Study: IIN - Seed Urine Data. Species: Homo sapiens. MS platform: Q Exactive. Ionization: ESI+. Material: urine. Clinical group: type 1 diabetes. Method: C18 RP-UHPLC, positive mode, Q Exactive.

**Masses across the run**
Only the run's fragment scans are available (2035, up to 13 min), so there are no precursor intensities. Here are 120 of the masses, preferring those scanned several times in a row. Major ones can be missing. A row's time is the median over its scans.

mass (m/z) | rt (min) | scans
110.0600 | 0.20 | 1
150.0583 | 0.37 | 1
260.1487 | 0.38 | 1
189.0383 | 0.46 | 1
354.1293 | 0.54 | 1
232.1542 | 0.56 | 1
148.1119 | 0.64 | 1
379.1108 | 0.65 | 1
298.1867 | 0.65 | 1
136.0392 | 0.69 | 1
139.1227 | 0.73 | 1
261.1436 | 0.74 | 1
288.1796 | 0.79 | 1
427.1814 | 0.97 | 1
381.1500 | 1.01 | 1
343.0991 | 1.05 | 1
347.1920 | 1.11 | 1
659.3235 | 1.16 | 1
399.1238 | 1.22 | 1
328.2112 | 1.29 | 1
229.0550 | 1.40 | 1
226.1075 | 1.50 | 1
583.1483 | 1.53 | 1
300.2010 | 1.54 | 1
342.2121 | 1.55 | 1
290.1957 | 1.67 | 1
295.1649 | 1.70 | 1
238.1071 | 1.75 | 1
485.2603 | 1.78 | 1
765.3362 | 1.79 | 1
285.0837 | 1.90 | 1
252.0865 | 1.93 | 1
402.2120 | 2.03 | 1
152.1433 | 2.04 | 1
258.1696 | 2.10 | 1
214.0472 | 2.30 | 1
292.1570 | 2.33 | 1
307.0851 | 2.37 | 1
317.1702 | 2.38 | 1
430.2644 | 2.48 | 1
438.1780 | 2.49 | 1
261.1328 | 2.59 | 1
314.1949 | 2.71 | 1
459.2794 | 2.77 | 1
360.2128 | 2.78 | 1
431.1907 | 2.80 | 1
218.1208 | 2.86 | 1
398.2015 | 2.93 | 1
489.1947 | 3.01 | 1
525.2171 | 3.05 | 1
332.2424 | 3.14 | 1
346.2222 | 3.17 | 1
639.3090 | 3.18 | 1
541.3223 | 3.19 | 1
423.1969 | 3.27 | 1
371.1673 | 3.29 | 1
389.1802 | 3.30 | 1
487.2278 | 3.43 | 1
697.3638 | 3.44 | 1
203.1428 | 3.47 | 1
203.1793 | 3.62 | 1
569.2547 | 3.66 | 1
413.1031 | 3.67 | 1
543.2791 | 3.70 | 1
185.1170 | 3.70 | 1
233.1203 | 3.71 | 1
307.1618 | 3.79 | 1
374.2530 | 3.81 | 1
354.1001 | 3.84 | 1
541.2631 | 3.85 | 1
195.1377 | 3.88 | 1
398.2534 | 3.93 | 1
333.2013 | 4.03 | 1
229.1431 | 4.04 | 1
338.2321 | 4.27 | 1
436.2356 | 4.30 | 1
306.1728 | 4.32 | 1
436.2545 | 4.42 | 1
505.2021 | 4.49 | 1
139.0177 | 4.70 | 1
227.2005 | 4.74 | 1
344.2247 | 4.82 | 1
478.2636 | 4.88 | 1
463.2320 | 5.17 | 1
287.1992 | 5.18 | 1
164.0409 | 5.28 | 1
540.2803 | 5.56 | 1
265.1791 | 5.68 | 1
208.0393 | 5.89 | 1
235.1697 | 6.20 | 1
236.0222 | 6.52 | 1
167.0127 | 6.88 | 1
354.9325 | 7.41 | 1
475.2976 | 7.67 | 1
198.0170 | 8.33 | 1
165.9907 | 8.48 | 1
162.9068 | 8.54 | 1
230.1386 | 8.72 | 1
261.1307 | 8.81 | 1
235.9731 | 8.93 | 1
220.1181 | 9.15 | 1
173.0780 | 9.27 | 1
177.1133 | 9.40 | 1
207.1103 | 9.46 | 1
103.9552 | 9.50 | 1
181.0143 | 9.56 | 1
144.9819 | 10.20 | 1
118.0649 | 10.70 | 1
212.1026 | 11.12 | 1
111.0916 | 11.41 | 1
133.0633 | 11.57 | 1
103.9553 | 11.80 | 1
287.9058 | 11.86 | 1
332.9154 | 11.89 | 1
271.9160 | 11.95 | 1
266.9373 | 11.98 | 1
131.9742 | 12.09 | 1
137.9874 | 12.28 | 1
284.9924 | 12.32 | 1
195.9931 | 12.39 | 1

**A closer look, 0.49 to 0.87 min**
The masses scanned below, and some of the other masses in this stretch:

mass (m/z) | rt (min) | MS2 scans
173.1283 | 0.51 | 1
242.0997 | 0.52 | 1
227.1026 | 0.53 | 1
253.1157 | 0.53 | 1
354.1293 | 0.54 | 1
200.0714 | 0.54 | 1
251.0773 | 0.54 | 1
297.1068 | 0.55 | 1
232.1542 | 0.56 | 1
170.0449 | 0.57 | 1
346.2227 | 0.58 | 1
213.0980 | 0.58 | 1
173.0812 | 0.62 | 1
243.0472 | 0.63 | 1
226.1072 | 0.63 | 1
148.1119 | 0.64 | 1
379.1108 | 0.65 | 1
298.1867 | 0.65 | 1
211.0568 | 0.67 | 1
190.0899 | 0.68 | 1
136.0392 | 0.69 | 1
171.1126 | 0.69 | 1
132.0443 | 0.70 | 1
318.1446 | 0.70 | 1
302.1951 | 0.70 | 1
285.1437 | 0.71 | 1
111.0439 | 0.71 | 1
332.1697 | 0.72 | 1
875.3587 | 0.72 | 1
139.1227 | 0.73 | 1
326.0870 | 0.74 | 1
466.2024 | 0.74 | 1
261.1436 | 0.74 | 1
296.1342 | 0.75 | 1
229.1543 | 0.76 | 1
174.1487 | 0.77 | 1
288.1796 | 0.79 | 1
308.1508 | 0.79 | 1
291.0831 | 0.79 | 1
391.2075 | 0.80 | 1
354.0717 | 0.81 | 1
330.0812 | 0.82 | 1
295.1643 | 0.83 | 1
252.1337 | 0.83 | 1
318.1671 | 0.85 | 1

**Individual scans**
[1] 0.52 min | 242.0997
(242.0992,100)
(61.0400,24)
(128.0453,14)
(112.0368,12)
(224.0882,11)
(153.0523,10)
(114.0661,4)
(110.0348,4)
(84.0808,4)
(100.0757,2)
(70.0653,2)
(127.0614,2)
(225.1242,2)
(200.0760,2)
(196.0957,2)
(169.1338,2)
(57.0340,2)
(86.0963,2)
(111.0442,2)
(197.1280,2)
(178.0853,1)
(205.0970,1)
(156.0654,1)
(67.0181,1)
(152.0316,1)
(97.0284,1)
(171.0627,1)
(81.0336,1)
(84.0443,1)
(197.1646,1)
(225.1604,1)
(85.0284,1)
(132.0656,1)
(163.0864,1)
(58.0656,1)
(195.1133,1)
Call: The ion is C9H17NNaO5+.

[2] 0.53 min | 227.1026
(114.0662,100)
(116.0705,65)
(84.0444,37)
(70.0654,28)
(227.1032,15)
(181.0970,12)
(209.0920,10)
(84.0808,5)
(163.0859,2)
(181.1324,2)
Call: Likely formula C10H14N2O4 ([M+H]+, ion C10H15N2O4+). Confidence 0.76.
Peak assignments: 70.0654 C4H8N+ | 84.0444 C4H6NO+ | 84.0808 C5H10N+ | 116.0705 C5H10NO2+ | 181.0970 C9H13N2O2+ | 209.0920 C10H13N2O3+ | 227.1032 C10H15N2O4+ precursor

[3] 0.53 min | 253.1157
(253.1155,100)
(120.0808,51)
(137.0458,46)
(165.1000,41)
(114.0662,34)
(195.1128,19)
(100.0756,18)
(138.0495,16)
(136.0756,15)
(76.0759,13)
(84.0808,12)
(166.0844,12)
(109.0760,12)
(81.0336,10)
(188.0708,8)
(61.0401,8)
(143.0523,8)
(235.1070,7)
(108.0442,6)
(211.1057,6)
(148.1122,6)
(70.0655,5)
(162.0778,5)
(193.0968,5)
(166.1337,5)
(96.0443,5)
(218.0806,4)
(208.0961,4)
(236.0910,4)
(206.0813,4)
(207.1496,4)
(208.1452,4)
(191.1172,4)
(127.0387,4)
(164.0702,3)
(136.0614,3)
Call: Likely formula C10H18N2O4 ([M+Na]+, ion C10H18N2NaO4+). Confidence 0.78.
Structure candidates for C10H18N2O4 [M+Na]+, most likely first: N,N'-Diacetyl-lysine, CC(=O)NCCCCC(NC(C)=O)C(=O)O 0.49 | none of these 0.51
Peak assignments: 70.0655 C4H8N+ | 76.0759 C3H10NO+ | 81.0336 C5H5O+ | 84.0808 C5H10N+ | 96.0443 C5H6NO+ | 100.0756 C5H10NO+ | 108.0442 C6H6NO+ | 109.0760 C6H9N2+ | 120.0808 C8H10N+ | 127.0387 C6H7O3+ | 136.0756 C8H10NO+ | 164.0702 C9H10NO2+ | 165.1000 C7H14N2NaO+ | 166.0844 C7H13NNaO2+ | 193.0968 C10H13N2O2+ | 195.1128 C10H15N2O2+ | 211.1057 C8H16N2NaO3+ | 253.1155 C10H18N2NaO4+ precursor

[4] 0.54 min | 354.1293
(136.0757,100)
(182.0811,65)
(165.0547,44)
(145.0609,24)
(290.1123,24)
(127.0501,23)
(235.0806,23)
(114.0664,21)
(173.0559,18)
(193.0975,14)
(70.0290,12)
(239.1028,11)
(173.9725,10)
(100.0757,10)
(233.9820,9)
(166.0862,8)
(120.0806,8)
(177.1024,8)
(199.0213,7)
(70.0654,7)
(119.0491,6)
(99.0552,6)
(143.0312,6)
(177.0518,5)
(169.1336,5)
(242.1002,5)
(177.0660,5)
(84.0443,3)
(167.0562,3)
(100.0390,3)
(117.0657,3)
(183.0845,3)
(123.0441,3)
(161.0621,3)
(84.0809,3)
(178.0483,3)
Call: [M+H]+ of C15H19N3O7; a weak lead is Asp-Gly-Tyr, NC(CC(=O)O)C(=O)NCC(=O)NC(Cc1ccc(O)cc1)C(=O)O or something close to it. Confidence 0.58.
Peak assignments: 70.0290 C3H4NO+ | 70.0654 C4H8N+ | 99.0552 C4H7N2O+ | 100.0757 C5H10NO+ | 114.0664 C4H8N3O+ | 119.0491 C8H7O+ | 120.0806 C8H10N+ | 127.0501 C5H7N2O2+ | 136.0757 C8H10NO+ | 145.0609 C5H9N2O3+ | 165.0547 C9H9O3+ | 166.0862 C9H12NO2+ | 169.1336 C9H17N2O+ | 173.0559 C6H9N2O4+ | 177.0660 C9H9N2O2+ | 177.1024 C10H13N2O+ | 182.0811 C9H12NO3+ | 193.0975 C10H13N2O2+ | 235.0806 C9H15O7+ | 239.1028 C11H15N2O4+

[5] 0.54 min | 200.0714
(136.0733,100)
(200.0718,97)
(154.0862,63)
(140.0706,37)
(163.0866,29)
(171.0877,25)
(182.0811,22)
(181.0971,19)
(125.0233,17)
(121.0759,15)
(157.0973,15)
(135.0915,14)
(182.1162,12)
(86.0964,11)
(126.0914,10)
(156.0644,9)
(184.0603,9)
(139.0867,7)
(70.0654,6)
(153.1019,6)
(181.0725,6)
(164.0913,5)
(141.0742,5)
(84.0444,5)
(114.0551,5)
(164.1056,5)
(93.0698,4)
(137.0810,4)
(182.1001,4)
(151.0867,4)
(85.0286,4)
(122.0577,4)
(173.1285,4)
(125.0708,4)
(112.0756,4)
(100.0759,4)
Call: The ion is C7H15NNaO2S+. This ion alone may not settle the call.

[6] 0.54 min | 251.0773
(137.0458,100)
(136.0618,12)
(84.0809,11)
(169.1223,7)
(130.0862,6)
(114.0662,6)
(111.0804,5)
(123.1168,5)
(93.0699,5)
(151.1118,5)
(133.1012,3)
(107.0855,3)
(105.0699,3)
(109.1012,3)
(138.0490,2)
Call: The ion is C10H11N4O4+. Confidence 0.94.
Peak assignments: 93.0699 C7H9+ | 111.0804 C7H11O+ | 114.0662 C4H8N3O+ | 137.0458 C5H5N4O+

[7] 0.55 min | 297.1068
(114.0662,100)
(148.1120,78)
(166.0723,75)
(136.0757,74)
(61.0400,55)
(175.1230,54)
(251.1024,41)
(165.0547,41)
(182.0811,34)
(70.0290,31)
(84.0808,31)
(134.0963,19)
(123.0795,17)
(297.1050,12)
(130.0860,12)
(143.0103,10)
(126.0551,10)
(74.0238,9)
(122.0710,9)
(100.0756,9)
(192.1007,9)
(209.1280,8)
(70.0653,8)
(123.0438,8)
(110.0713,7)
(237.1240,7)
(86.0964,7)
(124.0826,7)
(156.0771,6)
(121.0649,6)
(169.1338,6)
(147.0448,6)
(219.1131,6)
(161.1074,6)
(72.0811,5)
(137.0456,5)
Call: Tentative composition C13H17N2O6+. This scan alone may not settle the call. Confidence 0.73.
Structure candidates for C13H16N2O6 [M+H]+, most likely first: NC(CC(=O)NC(Cc1ccc(O)cc1)C(=O)O)C(=O)O 0.38 | Aspartyltyrosine, NC(CC(=O)O)C(=O)NC(Cc1ccc(O)cc1)C(=O)O 0.06 | none of these 0.56
Peak assignments: 70.0290 C3H4NO+ | 70.0653 C4H8N+ | 72.0811 C4H10N+ | 74.0238 C2H4NO2+ | 84.0808 C5H10N+ | 86.0964 C5H12N+ | 100.0756 C5H10NO+ | 121.0649 C8H9O+ | 123.0438 C7H7O2+ | 123.0795 C8H11O+ | 126.0551 C6H8NO2+ | 130.0860 C6H12NO2+ | 134.0963 C9H12N+ | 136.0757 C8H10NO+ | 147.0448 C9H7O2+ | 148.1120 C10H14N+ | 161.1074 C10H13N2+ | 165.0547 C9H9O3+ | 175.1230 C11H15N2+ | 182.0811 C9H12NO3+ | 209.1280 C11H17N2O2+ | 219.1131 C12H15N2O2+ | 251.1024 C12H15N2O4+ | 297.1050 C13H17N2O6+ precursor

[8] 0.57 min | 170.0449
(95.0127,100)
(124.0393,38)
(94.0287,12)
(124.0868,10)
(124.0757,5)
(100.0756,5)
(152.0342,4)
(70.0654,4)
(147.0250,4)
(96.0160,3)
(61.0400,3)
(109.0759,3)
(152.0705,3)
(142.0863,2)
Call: N-(2-furoyl)glycine, O=C(O)CNC(=O)c1ccco1; C7H7NO4, [M+H]+. No standard was run. Confidence 0.94.
Structure candidates for C7H7NO4 [M+H]+, most likely first: N-(2-furoyl)glycine, O=C(O)CNC(=O)c1ccco1 0.94 | none of these 0.06
Peak assignments: 94.0287 C5H4NO+ | 95.0127 C5H3O2+ from *C(=O)c1ccco1 | 124.0393 C6H6NO2+

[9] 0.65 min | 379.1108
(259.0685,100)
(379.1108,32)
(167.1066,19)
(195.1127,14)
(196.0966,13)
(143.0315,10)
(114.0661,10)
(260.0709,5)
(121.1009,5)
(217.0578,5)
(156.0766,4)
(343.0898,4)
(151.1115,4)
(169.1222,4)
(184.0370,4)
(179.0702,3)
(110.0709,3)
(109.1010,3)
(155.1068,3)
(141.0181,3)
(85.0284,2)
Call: Likely formula C15H20N2O8 ([M+Na]+, ion C15H20N2NaO8+). Confidence 0.96.
Peak assignments: 121.1009 C9H13+ | 143.0315 C4H8NaO4+ | 167.1066 C10H15O2+ | 195.1127 C10H15N2O2+ | 196.0966 C10H14NO3+ | 217.0578 C9H10N2NaO3+ | 259.0685 C11H12N2NaO4+ | 379.1108 C15H20N2NaO8+ precursor

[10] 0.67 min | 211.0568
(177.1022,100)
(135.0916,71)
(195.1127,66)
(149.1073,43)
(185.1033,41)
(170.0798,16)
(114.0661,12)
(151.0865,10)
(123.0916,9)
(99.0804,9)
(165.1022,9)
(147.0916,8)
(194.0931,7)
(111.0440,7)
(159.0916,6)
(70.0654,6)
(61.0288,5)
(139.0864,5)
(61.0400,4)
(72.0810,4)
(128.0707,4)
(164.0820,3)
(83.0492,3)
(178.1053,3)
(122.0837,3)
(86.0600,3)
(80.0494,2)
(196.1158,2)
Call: Fragments with one fitting formula: 111.0440 C6H7O2+, 99.0804 C6H11O+. No formula scored well. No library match.

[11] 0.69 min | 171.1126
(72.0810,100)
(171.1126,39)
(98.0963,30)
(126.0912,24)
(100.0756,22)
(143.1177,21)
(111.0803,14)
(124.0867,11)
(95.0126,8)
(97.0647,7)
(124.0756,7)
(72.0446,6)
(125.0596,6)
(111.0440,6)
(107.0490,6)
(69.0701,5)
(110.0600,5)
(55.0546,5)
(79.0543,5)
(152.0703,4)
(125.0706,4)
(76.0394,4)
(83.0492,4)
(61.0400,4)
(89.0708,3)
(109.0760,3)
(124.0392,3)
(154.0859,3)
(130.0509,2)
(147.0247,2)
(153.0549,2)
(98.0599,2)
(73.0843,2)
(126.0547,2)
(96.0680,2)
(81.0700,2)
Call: The ion is C8H15N2O2+. Confidence 1.00.
Peak assignments: 55.0546 C4H7+ | 69.0701 C5H9+ | 72.0446 C3H6NO+ | 72.0810 C4H10N+ | 79.0543 C6H7+ | 97.0647 C6H9O+ | 98.0963 C6H12N+ | 100.0756 C5H10NO+ | 107.0490 C7H7O+ | 110.0600 C6H8NO+ | 111.0440 C6H7O2+ | 111.0803 C7H11O+ | 124.0756 C7H10NO+ | 125.0596 C7H9O2+ | 126.0912 C7H12NO+ | 143.1177 C7H15N2O+ | 171.1126 C8H15N2O2+ precursor

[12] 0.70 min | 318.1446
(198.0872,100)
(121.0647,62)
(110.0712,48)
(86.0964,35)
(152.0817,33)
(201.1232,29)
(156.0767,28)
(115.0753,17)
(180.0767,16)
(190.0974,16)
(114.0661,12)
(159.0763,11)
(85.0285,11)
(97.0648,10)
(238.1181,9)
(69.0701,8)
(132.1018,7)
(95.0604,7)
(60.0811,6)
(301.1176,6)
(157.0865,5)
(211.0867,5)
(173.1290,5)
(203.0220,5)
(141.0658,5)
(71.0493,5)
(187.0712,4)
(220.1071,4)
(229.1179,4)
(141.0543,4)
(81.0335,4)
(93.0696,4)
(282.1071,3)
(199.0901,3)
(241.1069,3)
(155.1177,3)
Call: Tentative composition C16H20N3O4+. Confidence 0.86.
Peak assignments: 60.0811 C3H10N+ | 69.0701 C5H9+ | 71.0493 C4H7O+ | 85.0285 C4H5O2+ | 86.0964 C5H12N+ | 95.0604 C5H7N2+ | 97.0648 C6H9O+ | 110.0712 C5H8N3+ | 114.0661 C4H8N3O+ | 115.0753 C6H11O2+ | 121.0647 C8H9O+ | 132.1018 C6H14NO2+ | 141.0658 C6H9N2O2+ | 152.0817 C7H10N3O+ | 156.0767 C6H10N3O2+ | 157.0865 C8H13O3+ | 159.0763 C6H11N2O3+ | 180.0767 C8H10N3O2+ | 187.0712 C7H11N2O4+ | 190.0974 C10H12N3O+ | 198.0872 C8H12N3O3+ | 211.0867 C13H11N2O+ | 220.1071 C11H14N3O2+ | 238.1181 C11H16N3O3+ | 301.1176 C16H17N2O4+

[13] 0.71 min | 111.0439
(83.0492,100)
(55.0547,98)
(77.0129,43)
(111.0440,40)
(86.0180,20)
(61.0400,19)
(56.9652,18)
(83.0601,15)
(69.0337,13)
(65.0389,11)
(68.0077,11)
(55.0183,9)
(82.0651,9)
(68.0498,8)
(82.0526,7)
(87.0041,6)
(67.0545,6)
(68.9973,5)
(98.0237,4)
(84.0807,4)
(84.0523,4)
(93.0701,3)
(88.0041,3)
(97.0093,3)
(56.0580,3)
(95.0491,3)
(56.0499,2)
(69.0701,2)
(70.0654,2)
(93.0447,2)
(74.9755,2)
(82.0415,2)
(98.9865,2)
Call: The ion is C6H7O2+. May be an in-source fragment. Confidence 0.98.
Peak assignments: 55.0183 C3H3O+ | 55.0547 C4H7+ | 65.0389 C5H5+ | 67.0545 C5H7+ | 68.9973 C3HO2+ | 69.0337 C4H5O+ | 83.0492 C5H7O+ | 111.0440 C6H7O2+ precursor

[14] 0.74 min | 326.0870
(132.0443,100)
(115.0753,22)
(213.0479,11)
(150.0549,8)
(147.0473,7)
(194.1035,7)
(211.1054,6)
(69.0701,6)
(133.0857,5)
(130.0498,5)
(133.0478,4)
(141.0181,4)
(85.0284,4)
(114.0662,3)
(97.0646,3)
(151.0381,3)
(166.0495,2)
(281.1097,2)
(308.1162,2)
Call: Likely formula C14H15NO8 ([M+H]+, ion C14H16NO8+). Confidence 0.92. Class: Organooxygen compounds.
Structure candidates for C14H15NO8 [M+H]+, most likely first: O=C1Nc2ccccc2C1OC1OC(C(=O)O)C(O)C(O)C1O (in silico) 0.08 | Dihyroxy-1H-indole glucuronide I, O=C(O)C1OC(Oc2cc3[nH]ccc3cc2O)C(O)C(O)C1O 0.03 | none of these 0.89
Peak assignments: 69.0701 C5H9+ | 115.0753 C6H11O2+ | 130.0498 C5H8NO3+ | 132.0443 C8H6NO+ | 150.0549 C8H8NO2+

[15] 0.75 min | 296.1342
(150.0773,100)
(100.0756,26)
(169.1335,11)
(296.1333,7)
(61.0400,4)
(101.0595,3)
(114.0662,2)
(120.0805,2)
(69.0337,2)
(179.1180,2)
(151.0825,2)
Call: Likely formula C12H17N5O4 ([M+H]+, ion C12H18N5O4+). Confidence 0.86.
Structure candidates, most likely first: N(6),2'-O-dimethyladenosine, CNc1ncnc2c1ncn2C1OC(CO)C(O)C1OC as [M+H]+ 0.13 | CNc1ncnc2c1ncn2C1OC(CO)C(OC)C1O as [M+H]+ 0.07 | COC1C(O)C(CO)OC1[n+]1cn(C)c2c(N)ncnc21 as [M]+ 0.03 | none of these 0.77
Peak assignments: 100.0756 C5H10NO+ | 150.0773 C6H8N5+ | 169.1335 C9H17N2O+ | 296.1333 C12H18N5O4+ precursor

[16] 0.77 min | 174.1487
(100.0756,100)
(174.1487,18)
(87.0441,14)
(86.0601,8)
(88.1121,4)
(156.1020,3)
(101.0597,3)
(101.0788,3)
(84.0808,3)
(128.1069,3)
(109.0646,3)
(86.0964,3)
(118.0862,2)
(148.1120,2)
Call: Likely formula C9H19NO2 ([M+H]+, ion C9H20NO2+). Confidence 0.94.
Peak assignments: 86.0601 C4H8NO+ | 87.0441 C4H7O2+ | 88.1121 C5H14N+ | 100.0756 C5H10NO+ | 174.1487 C9H20NO2+ precursor

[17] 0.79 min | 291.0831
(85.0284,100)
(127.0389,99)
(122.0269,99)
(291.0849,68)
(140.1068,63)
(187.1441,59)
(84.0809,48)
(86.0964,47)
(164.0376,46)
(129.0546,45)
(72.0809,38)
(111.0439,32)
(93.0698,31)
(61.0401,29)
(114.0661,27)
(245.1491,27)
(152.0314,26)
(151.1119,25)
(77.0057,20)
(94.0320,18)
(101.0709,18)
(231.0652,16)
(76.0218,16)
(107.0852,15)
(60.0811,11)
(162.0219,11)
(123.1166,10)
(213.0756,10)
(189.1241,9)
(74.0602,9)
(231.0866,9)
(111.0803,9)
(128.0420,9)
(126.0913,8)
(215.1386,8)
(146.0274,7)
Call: Fragments with one fitting formula: 151.1119 C10H15O+, 129.0546 C6H9O3+, 127.0389 C6H7O3+, 123.1166 C9H15+, 114.0661 C4H8N3O+, 111.0803 C7H11O+, 111.0439 C6H7O2+, 107.0852 C8H11+, 101.0709 C4H9N2O+, 93.0698 C7H9+, 86.0964 C5H12N+, 85.0284 C4H5O2+, 84.0809 C5H10N+, 74.0602 C3H8NO+, 72.0809 C4H10N+, 60.0811 C3H10N+. Candidate ion formulas, none certain: C11H19N2O3S2+ 0.32. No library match.

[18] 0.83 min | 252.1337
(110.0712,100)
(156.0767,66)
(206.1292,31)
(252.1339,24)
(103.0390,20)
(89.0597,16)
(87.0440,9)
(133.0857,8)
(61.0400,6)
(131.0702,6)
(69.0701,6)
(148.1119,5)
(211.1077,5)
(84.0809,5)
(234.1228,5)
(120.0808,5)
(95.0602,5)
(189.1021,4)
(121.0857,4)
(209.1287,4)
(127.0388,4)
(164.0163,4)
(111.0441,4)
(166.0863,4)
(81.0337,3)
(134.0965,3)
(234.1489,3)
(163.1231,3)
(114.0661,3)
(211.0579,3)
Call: Likely formula C12H17N3O3 ([M+H]+, ion C12H18N3O3+). Confidence 0.96. Class: Carboxylic acids and derivatives.
Structure candidates for C12H17N3O3 [M+H]+, most likely first: CCCC=CC(=O)NC(Cc1cnc[nH]1)C(=O)O (in silico) 0.17 | none of these 0.83
Peak assignments: 69.0701 C5H9+ | 84.0809 C5H10N+ | 87.0440 C4H7O2+ | 95.0602 C5H7N2+ | 103.0390 C4H7O3+ | 110.0712 C5H8N3+ | 120.0808 C8H10N+ | 121.0857 C5H13O3+ | 131.0702 C6H11O3+ | 148.1119 C10H14N+ | 156.0767 C6H10N3O2+ | 189.1021 C11H13N2O+ | 206.1292 C11H16N3O+ | 209.1287 C11H17N2O2+ | 211.1077 C10H15N2O3+ | 234.1228 C12H16N3O2+ | 252.1339 C12H18N3O3+ precursor

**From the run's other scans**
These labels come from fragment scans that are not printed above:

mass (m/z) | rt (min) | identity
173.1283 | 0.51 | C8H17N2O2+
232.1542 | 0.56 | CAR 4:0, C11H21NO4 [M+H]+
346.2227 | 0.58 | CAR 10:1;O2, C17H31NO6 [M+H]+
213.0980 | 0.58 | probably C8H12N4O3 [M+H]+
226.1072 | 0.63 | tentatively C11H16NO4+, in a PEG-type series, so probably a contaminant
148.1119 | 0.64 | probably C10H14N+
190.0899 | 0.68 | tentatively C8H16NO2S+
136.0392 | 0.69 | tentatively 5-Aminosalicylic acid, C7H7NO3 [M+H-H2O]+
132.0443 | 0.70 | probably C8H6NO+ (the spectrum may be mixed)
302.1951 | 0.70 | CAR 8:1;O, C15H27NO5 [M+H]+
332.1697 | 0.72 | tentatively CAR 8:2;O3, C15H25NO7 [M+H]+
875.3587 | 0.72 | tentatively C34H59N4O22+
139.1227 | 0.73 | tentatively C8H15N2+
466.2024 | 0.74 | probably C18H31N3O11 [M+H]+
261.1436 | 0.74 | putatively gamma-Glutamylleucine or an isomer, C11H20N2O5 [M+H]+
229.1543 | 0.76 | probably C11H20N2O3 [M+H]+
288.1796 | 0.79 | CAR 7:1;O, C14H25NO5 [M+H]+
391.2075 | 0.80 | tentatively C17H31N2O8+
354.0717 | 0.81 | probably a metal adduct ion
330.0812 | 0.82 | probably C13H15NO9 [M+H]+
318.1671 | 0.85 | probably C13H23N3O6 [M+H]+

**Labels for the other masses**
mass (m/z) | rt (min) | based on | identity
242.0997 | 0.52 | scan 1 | probably C9H17NNaO5+
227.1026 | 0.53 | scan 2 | probably C10H14N2O4 [M+H]+
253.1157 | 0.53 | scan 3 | probably C10H18N2O4 [M+Na]+
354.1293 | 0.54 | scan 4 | tentatively Asp-Gly-Tyr or an isomer, C15H19N3O7 [M+H]+
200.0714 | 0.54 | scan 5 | probably C7H15NNaO2S+
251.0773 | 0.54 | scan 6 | C10H11N4O4+
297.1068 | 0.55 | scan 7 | tentatively C13H17N2O6+
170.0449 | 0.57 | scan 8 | N-(2-furoyl)glycine, C7H7NO4 [M+H]+
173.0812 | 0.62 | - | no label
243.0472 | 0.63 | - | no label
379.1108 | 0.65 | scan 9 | probably C15H20N2O8 [M+Na]+
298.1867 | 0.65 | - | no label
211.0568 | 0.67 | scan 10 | no label
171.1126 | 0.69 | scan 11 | C8H15N2O2+
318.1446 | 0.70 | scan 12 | tentatively C16H20N3O4+
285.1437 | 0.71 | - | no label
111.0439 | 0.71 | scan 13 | C6H7O2+
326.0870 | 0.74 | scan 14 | probably C14H15NO8 [M+H]+
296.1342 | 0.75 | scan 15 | probably C12H17N5O4 [M+H]+
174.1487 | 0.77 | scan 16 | probably C9H19NO2 [M+H]+
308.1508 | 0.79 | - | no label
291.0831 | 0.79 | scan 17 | no label
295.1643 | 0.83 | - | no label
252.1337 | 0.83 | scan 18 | probably C12H17N3O3 [M+H]+